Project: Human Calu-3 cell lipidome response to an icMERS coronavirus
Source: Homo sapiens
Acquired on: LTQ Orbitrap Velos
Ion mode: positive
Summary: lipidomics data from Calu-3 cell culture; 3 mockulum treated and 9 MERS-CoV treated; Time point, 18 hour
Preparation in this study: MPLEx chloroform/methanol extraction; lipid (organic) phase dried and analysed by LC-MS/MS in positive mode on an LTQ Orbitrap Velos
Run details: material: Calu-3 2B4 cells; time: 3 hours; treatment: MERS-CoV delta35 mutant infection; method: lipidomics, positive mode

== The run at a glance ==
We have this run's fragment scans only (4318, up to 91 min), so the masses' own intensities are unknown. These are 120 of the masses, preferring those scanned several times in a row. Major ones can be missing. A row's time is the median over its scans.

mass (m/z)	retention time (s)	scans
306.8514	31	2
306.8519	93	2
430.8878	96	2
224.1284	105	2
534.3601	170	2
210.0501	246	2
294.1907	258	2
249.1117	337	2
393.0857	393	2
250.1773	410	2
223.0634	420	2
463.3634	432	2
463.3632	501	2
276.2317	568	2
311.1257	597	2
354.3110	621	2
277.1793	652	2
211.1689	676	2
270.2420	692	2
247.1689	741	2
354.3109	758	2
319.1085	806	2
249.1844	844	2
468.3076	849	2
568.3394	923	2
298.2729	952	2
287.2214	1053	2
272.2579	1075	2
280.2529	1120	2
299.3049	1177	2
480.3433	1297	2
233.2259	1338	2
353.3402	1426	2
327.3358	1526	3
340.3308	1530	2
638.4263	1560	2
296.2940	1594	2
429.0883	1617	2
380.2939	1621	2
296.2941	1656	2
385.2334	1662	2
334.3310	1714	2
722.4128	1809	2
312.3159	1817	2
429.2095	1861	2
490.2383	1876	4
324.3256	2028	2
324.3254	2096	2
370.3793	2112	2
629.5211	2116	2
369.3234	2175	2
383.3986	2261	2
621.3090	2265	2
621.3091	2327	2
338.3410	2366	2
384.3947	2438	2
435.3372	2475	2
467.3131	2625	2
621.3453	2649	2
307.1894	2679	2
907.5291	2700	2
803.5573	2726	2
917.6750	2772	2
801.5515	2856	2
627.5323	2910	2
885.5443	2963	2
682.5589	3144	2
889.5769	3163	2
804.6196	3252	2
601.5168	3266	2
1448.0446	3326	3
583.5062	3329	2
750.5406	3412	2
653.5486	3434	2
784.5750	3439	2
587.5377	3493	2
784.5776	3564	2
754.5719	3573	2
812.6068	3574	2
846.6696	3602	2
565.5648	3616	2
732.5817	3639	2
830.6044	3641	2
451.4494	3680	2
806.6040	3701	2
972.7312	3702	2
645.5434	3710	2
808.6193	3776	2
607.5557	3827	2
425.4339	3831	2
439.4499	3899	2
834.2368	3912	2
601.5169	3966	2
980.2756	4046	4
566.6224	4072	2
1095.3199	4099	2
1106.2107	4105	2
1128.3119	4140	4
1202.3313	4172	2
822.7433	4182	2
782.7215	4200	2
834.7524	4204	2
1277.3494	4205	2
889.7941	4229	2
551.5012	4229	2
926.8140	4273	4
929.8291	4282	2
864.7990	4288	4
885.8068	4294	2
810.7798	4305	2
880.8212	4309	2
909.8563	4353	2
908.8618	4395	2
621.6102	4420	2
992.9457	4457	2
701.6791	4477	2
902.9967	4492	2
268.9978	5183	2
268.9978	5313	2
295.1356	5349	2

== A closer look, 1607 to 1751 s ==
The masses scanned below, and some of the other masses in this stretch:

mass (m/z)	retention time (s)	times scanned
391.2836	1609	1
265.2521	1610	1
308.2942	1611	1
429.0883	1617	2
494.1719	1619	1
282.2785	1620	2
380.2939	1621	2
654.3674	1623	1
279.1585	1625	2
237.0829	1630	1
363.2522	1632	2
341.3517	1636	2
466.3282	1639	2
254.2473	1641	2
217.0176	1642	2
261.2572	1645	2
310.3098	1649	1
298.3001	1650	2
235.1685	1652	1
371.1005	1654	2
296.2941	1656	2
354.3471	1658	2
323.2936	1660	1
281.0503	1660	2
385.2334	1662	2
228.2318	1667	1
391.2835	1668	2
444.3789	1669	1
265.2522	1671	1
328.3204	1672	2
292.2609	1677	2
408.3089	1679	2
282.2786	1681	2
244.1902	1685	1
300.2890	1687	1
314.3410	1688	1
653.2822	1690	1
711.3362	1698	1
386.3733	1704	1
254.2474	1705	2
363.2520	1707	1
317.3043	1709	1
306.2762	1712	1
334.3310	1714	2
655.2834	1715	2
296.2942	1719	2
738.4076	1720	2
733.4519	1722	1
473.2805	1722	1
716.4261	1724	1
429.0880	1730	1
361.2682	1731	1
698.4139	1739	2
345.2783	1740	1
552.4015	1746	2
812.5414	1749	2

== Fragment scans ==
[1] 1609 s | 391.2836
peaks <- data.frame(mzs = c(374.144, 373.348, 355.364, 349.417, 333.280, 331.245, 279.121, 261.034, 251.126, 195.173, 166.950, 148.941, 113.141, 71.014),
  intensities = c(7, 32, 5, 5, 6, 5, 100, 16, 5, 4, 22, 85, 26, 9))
Best ion formula, uncertain: C24H39O4+. Much of the strong signal is not assigned to this ion.

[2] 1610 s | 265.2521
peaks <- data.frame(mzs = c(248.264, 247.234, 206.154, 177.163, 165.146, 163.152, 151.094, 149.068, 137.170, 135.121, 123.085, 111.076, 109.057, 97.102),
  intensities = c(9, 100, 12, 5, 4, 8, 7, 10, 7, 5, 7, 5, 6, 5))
Composition C18H33O+; not identified further. This scan alone may not settle the call. Much of the strong signal is not assigned to this ion.

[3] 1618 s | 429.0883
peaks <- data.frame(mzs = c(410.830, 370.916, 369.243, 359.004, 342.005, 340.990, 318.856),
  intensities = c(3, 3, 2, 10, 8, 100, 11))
Reads as siloxane background ion. This scan alone may not settle the call. Estimated probability 0.93.

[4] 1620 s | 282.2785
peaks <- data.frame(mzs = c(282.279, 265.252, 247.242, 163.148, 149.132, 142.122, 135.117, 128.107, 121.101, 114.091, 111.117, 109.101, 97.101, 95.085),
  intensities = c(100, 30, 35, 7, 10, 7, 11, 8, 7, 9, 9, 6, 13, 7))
Lipid FA 18:1 amide (C18H35NO, [M+H]+), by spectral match. Compound class: fatty acid amide.
Peak formulas, by exact mass: 282.279 C18H36NO+ (precursor); 265.252 C18H33O+; 247.242 C18H31+; 149.132 C11H17+; 142.122 C8H16NO+; 135.117 C10H15+; 128.107 C7H14NO+; 121.101 C9H13+; 114.091 C6H12NO+; 111.117 C8H15+; 109.101 C8H13+; 97.101 C7H13+; 95.085 C7H11+

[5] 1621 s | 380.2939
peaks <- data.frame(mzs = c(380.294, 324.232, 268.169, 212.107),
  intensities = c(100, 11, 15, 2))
Likely formula C26H37NO ([M+H]+, ion C26H38NO+). Estimated probability 0.92.
Peak formulas, by exact mass: 380.294 C26H38NO+ (precursor); 324.232 C22H30NO+; 268.169 C18H22NO+; 212.107 C14H14NO+
Ranked candidates for C26H37NO [M+H]+: 2-phenyl-N-(2,4,6-tritert-butylphenyl)acetamide, CC(C)(C)c1cc(C(C)(C)C)c(NC(=O)Cc2ccccc2)c(C(C)(C)C)c1: 0.22; Cc1ccc(C(=O)Nc2c(C(C)(C)C)cc(C(C)(C)C)cc2C(C)(C)C)cc1 (in silico): 0.04; something else: 0.74

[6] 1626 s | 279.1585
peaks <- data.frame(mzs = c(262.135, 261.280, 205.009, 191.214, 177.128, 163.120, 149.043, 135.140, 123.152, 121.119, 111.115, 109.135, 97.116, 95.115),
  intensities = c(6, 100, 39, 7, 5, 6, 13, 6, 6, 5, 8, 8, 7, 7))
Composition C16H23O4+; not identified further. This scan alone may not settle the call. Much of the strong signal is not assigned to this ion.

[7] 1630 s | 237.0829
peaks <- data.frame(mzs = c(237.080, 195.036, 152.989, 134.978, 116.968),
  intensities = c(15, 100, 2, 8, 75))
Reads as inorganic or metal-containing ion. Estimated probability 0.93.

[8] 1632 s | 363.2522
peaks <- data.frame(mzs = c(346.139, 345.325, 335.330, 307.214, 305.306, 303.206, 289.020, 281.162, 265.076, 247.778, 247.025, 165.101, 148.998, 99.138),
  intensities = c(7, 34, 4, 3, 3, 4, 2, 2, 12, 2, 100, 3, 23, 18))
Best ion formula, uncertain: C22H35O4+. This scan alone may not settle the call. Much of the strong signal is not assigned to this ion.

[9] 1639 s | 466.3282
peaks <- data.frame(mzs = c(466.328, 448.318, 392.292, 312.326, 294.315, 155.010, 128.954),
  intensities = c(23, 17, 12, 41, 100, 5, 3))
Likely formula C23H48NO6P ([M+H]+, ion C23H49NO6P+). Estimated probability 0.98. Class: Glycerophospholipids.
Peak formulas, by exact mass: 466.328 C23H49NO6P+ (precursor); 448.318 C23H47NO5P+; 392.292 C20H43NO4P+; 312.326 C20H42NO+; 294.315 C20H40N+; 155.010 C3H8O5P+

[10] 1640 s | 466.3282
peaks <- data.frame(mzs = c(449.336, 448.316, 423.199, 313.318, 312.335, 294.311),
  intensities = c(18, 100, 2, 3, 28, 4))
Composition C23H49NO6P+; not identified further. This scan alone may not settle the call.

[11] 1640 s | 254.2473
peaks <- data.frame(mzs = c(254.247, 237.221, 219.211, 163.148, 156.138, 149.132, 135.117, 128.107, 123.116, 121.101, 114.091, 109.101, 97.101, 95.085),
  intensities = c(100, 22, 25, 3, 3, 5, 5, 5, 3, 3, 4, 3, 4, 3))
Likely formula C16H31NO ([M+H]+, ion C16H32NO+). Estimated probability 0.91. Class: Fatty Acyls.
Peak formulas, by exact mass: 254.247 C16H32NO+ (precursor); 237.221 C16H29O+; 219.211 C16H27+; 156.138 C9H18NO+; 135.117 C10H15+; 128.107 C7H14NO+; 123.116 C9H15+; 121.101 C9H13+; 114.091 C6H12NO+; 109.101 C8H13+; 97.101 C7H13+; 95.085 C7H11+

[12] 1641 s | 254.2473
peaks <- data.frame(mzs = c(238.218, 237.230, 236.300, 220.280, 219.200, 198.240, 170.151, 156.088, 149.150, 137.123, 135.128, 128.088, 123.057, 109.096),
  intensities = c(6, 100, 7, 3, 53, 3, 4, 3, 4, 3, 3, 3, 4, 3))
Composition C16H32NO+; not identified further. This scan alone may not settle the call. Much of the strong signal is not assigned to this ion.

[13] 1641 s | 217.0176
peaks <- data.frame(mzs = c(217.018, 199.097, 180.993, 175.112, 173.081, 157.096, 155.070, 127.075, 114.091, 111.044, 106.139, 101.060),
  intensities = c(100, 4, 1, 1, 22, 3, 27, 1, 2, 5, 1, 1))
Low-mass fragments fit 111.044 C6H7O2+. No formula scored well. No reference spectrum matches.

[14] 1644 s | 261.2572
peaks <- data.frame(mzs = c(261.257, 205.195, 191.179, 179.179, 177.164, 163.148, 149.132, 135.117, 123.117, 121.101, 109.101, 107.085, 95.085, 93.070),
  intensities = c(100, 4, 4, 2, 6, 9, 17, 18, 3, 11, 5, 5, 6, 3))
Composition C19H33+; not identified further. Estimated probability 1.00. Class: Unsaturated hydrocarbons.
Peak formulas, by exact mass: 261.257 C19H33+ (precursor); 205.195 C15H25+; 191.179 C14H23+; 179.179 C13H23+; 177.164 C13H21+; 163.148 C12H19+; 149.132 C11H17+; 135.117 C10H15+; 123.117 C9H15+; 121.101 C9H13+; 109.101 C8H13+; 107.085 C8H11+; 95.085 C7H11+; 93.070 C7H9+

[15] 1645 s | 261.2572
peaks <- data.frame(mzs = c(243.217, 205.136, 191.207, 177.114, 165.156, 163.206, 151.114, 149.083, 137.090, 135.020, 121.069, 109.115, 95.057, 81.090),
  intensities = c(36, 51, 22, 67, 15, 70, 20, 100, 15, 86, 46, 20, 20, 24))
Composition C19H33+; not identified further. This scan alone may not settle the call. Much of the strong signal is not assigned to this ion.

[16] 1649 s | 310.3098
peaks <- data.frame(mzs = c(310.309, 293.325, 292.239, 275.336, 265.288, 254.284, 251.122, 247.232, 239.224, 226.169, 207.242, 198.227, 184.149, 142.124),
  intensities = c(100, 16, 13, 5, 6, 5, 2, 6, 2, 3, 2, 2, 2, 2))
Best ion formula, uncertain: C20H40NO+.

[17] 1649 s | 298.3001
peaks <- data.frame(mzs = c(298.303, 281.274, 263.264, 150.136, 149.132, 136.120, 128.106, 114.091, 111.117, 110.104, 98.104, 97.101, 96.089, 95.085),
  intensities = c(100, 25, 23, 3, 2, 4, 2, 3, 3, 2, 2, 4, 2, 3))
Losses from the precursor: NH3 to 281.274, H2O + NH3 to 263.264. Low-mass fragments fit 97.101 C7H13+, 95.085 C7H11+. No formula scored well. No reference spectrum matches.

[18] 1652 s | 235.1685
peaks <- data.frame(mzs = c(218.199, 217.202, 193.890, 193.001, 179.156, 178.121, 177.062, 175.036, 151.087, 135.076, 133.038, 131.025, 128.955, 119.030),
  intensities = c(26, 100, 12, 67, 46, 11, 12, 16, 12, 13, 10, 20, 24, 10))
No formula scored well. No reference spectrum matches.

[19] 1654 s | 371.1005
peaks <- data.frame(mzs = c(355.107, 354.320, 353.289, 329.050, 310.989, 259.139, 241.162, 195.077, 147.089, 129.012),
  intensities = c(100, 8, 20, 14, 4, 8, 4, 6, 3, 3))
Reads as siloxane background ion. This scan alone may not settle the call. Estimated probability 0.93.

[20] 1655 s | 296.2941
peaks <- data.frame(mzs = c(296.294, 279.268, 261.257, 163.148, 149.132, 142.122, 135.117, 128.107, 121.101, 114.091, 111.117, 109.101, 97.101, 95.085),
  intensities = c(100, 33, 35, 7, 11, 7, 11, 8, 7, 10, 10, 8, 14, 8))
Composition C19H38NO+; not identified further. Estimated probability 0.99.
Peak formulas, by exact mass: 296.294 C19H38NO+ (precursor); 279.268 C19H35O+; 261.257 C19H33+; 149.132 C11H17+; 142.122 C8H16NO+; 135.117 C10H15+; 128.107 C7H14NO+; 121.101 C9H13+; 114.091 C6H12NO+; 111.117 C8H15+; 109.101 C8H13+; 97.101 C7H13+; 95.085 C7H11+

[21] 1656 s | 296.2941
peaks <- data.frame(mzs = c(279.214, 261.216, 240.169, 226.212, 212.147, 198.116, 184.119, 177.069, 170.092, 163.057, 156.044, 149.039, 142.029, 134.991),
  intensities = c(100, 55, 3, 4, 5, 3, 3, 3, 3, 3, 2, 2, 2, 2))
Composition C19H38NO+; not identified further. This scan alone may not settle the call. Much of the strong signal is not assigned to this ion.

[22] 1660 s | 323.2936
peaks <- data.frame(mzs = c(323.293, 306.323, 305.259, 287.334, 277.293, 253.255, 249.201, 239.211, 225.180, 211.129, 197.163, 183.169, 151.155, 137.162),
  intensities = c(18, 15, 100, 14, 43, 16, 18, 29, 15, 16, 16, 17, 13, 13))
Composition C21H39O2+; not identified further. This scan alone may not settle the call. Much of the strong signal is not assigned to this ion.

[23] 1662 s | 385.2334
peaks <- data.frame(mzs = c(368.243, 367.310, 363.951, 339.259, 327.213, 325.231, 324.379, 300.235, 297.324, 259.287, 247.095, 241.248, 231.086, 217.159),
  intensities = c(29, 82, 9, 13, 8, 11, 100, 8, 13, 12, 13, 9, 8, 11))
Best ion formula, uncertain: C22H34NaO4+. This scan alone may not settle the call.

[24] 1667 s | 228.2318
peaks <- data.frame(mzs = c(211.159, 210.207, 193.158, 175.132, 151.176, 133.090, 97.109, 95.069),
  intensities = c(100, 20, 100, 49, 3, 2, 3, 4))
Best ion formula, uncertain: C14H30NO+. This scan alone may not settle the call. Much of the strong signal is not assigned to this ion.

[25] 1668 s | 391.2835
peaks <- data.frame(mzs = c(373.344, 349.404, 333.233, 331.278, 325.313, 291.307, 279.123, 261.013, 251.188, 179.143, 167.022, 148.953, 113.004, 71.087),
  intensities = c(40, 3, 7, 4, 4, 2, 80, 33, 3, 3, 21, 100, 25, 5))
Best ion formula, uncertain: C24H39O4+. Much of the strong signal is not assigned to this ion.

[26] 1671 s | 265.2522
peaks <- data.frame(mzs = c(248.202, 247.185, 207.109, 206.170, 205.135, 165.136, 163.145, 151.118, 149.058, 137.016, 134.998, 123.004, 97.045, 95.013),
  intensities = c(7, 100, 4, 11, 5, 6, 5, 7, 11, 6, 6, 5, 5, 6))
Composition C18H33O+; not identified further. This scan alone may not settle the call. Much of the strong signal is not assigned to this ion.

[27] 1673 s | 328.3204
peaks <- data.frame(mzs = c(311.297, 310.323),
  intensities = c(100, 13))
Composition C20H42NO2+; not identified further.

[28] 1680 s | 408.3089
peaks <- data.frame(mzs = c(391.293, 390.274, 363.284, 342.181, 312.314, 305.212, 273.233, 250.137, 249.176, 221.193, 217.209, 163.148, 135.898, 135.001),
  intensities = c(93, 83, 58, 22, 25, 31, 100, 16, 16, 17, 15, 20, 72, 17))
Best ion formula, uncertain: C24H42NO4+. This scan alone may not settle the call. Much of the strong signal is not assigned to this ion.

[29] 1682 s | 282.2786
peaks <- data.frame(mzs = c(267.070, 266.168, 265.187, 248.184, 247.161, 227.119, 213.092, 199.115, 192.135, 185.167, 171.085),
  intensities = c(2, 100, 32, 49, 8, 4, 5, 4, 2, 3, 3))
Best ion formula, uncertain: C18H36NO+. Much of the strong signal is not assigned to this ion.

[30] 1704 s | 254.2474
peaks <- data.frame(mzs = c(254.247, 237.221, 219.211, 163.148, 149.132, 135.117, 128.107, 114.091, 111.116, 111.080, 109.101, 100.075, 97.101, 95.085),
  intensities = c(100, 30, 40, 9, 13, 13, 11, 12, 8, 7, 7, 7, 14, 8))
Likely formula C16H31NO ([M+H]+, ion C16H32NO+). Estimated probability 0.91. Class: Fatty Acyls.
Peak formulas, by exact mass: 254.247 C16H32NO+ (precursor); 237.221 C16H29O+; 219.211 C16H27+; 135.117 C10H15+; 128.107 C7H14NO+; 114.091 C6H12NO+; 111.116 C8H15+; 111.080 C7H11O+; 109.101 C8H13+; 100.075 C5H10NO+; 97.101 C7H13+; 95.085 C7H11+

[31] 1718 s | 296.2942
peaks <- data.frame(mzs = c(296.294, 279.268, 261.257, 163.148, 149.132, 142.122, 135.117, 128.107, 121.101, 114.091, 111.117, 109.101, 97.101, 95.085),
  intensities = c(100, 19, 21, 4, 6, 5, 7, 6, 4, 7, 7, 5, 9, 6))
Composition C19H38NO+; not identified further. Estimated probability 1.00.
Peak formulas, by exact mass: 296.294 C19H38NO+ (precursor); 279.268 C19H35O+; 261.257 C19H33+; 149.132 C11H17+; 142.122 C8H16NO+; 135.117 C10H15+; 128.107 C7H14NO+; 121.101 C9H13+; 114.091 C6H12NO+; 111.117 C8H15+; 109.101 C8H13+; 97.101 C7H13+; 95.085 C7H11+

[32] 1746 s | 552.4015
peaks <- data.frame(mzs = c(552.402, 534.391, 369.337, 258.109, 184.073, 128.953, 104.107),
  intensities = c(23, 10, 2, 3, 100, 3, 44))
Lipid: LPC 20:0 (C28H58NO7P, [M+H]+).
Peak formulas, by exact mass: 552.402 C28H59NO7P+ (precursor); 534.391 C28H57NO6P+; 184.073 C5H15NO4P+; 104.107 C5H14NO+

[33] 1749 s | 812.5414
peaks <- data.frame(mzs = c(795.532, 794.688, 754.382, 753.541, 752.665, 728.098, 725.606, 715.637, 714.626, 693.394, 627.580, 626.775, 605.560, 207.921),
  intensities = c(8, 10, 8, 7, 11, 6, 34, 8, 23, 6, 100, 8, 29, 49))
Best ion formula, uncertain: C44H79NO10P+.

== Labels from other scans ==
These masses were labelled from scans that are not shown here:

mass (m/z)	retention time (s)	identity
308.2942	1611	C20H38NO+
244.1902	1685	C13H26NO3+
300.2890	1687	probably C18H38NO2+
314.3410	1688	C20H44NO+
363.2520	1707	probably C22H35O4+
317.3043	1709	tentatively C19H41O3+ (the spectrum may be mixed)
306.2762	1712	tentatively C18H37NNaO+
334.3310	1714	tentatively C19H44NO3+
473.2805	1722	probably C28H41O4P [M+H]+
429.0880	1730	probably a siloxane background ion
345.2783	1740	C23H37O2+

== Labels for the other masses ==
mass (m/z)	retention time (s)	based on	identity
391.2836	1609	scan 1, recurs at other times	tentatively C24H39O4+ (the spectrum may be mixed) (perhaps background, or a peak's tail)
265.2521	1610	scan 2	probably C18H33O+ (the spectrum may be mixed)
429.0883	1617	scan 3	probably a siloxane background ion
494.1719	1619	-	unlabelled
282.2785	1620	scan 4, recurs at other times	putatively FA 18:1 amide, C18H35NO [M+H]+, usually a lab contaminant (perhaps background, or a peak's tail)
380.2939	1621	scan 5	probably C26H37NO [M+H]+
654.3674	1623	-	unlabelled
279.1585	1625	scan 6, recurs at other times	probably C16H23O4+ (the spectrum may be mixed) (perhaps background, or a peak's tail)
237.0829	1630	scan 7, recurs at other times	probably an inorganic or metal-containing ion (perhaps background, or a peak's tail)
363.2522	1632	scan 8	tentatively C22H35O4+ (the spectrum may be mixed)
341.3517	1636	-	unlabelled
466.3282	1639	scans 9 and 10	probably C23H48NO6P [M+H]+
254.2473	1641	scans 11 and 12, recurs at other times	probably C16H31NO [M+H]+ (perhaps background, or a peak's tail)
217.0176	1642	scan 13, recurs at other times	unlabelled (perhaps background, or a peak's tail)
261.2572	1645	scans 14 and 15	C19H33+
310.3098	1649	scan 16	tentatively C20H40NO+
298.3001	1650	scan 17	unlabelled
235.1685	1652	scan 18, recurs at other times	unlabelled (perhaps background, or a peak's tail)
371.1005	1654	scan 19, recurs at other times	probably a siloxane background ion (perhaps background, or a peak's tail)
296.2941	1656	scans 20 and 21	C19H38NO+
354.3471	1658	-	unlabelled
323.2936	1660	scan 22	probably C21H39O2+ (the spectrum may be mixed)
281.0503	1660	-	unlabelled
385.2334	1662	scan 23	tentatively C22H34NaO4+
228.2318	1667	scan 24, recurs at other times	tentatively C14H30NO+ (the spectrum may be mixed) (perhaps background, or a peak's tail)
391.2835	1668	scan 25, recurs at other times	tentatively C24H39O4+ (the spectrum may be mixed) (perhaps background, or a peak's tail)
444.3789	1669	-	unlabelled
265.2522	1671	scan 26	probably C18H33O+ (the spectrum may be mixed)
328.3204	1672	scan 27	probably C20H42NO2+
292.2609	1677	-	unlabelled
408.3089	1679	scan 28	tentatively C24H42NO4+ (the spectrum may be mixed)
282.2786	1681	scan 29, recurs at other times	tentatively C18H36NO+ (the spectrum may be mixed) (perhaps background, or a peak's tail)
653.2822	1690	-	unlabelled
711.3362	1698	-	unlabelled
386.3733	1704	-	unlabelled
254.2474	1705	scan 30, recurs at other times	probably C16H31NO [M+H]+ (perhaps background, or a peak's tail)
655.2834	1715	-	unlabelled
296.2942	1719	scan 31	C19H38NO+
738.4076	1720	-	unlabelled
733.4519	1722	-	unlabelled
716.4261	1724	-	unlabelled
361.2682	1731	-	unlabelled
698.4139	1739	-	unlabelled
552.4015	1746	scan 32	LPC 20:0, C28H58NO7P [M+H]+
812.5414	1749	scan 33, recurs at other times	tentatively C44H79NO10P+ (perhaps background, or a peak's tail)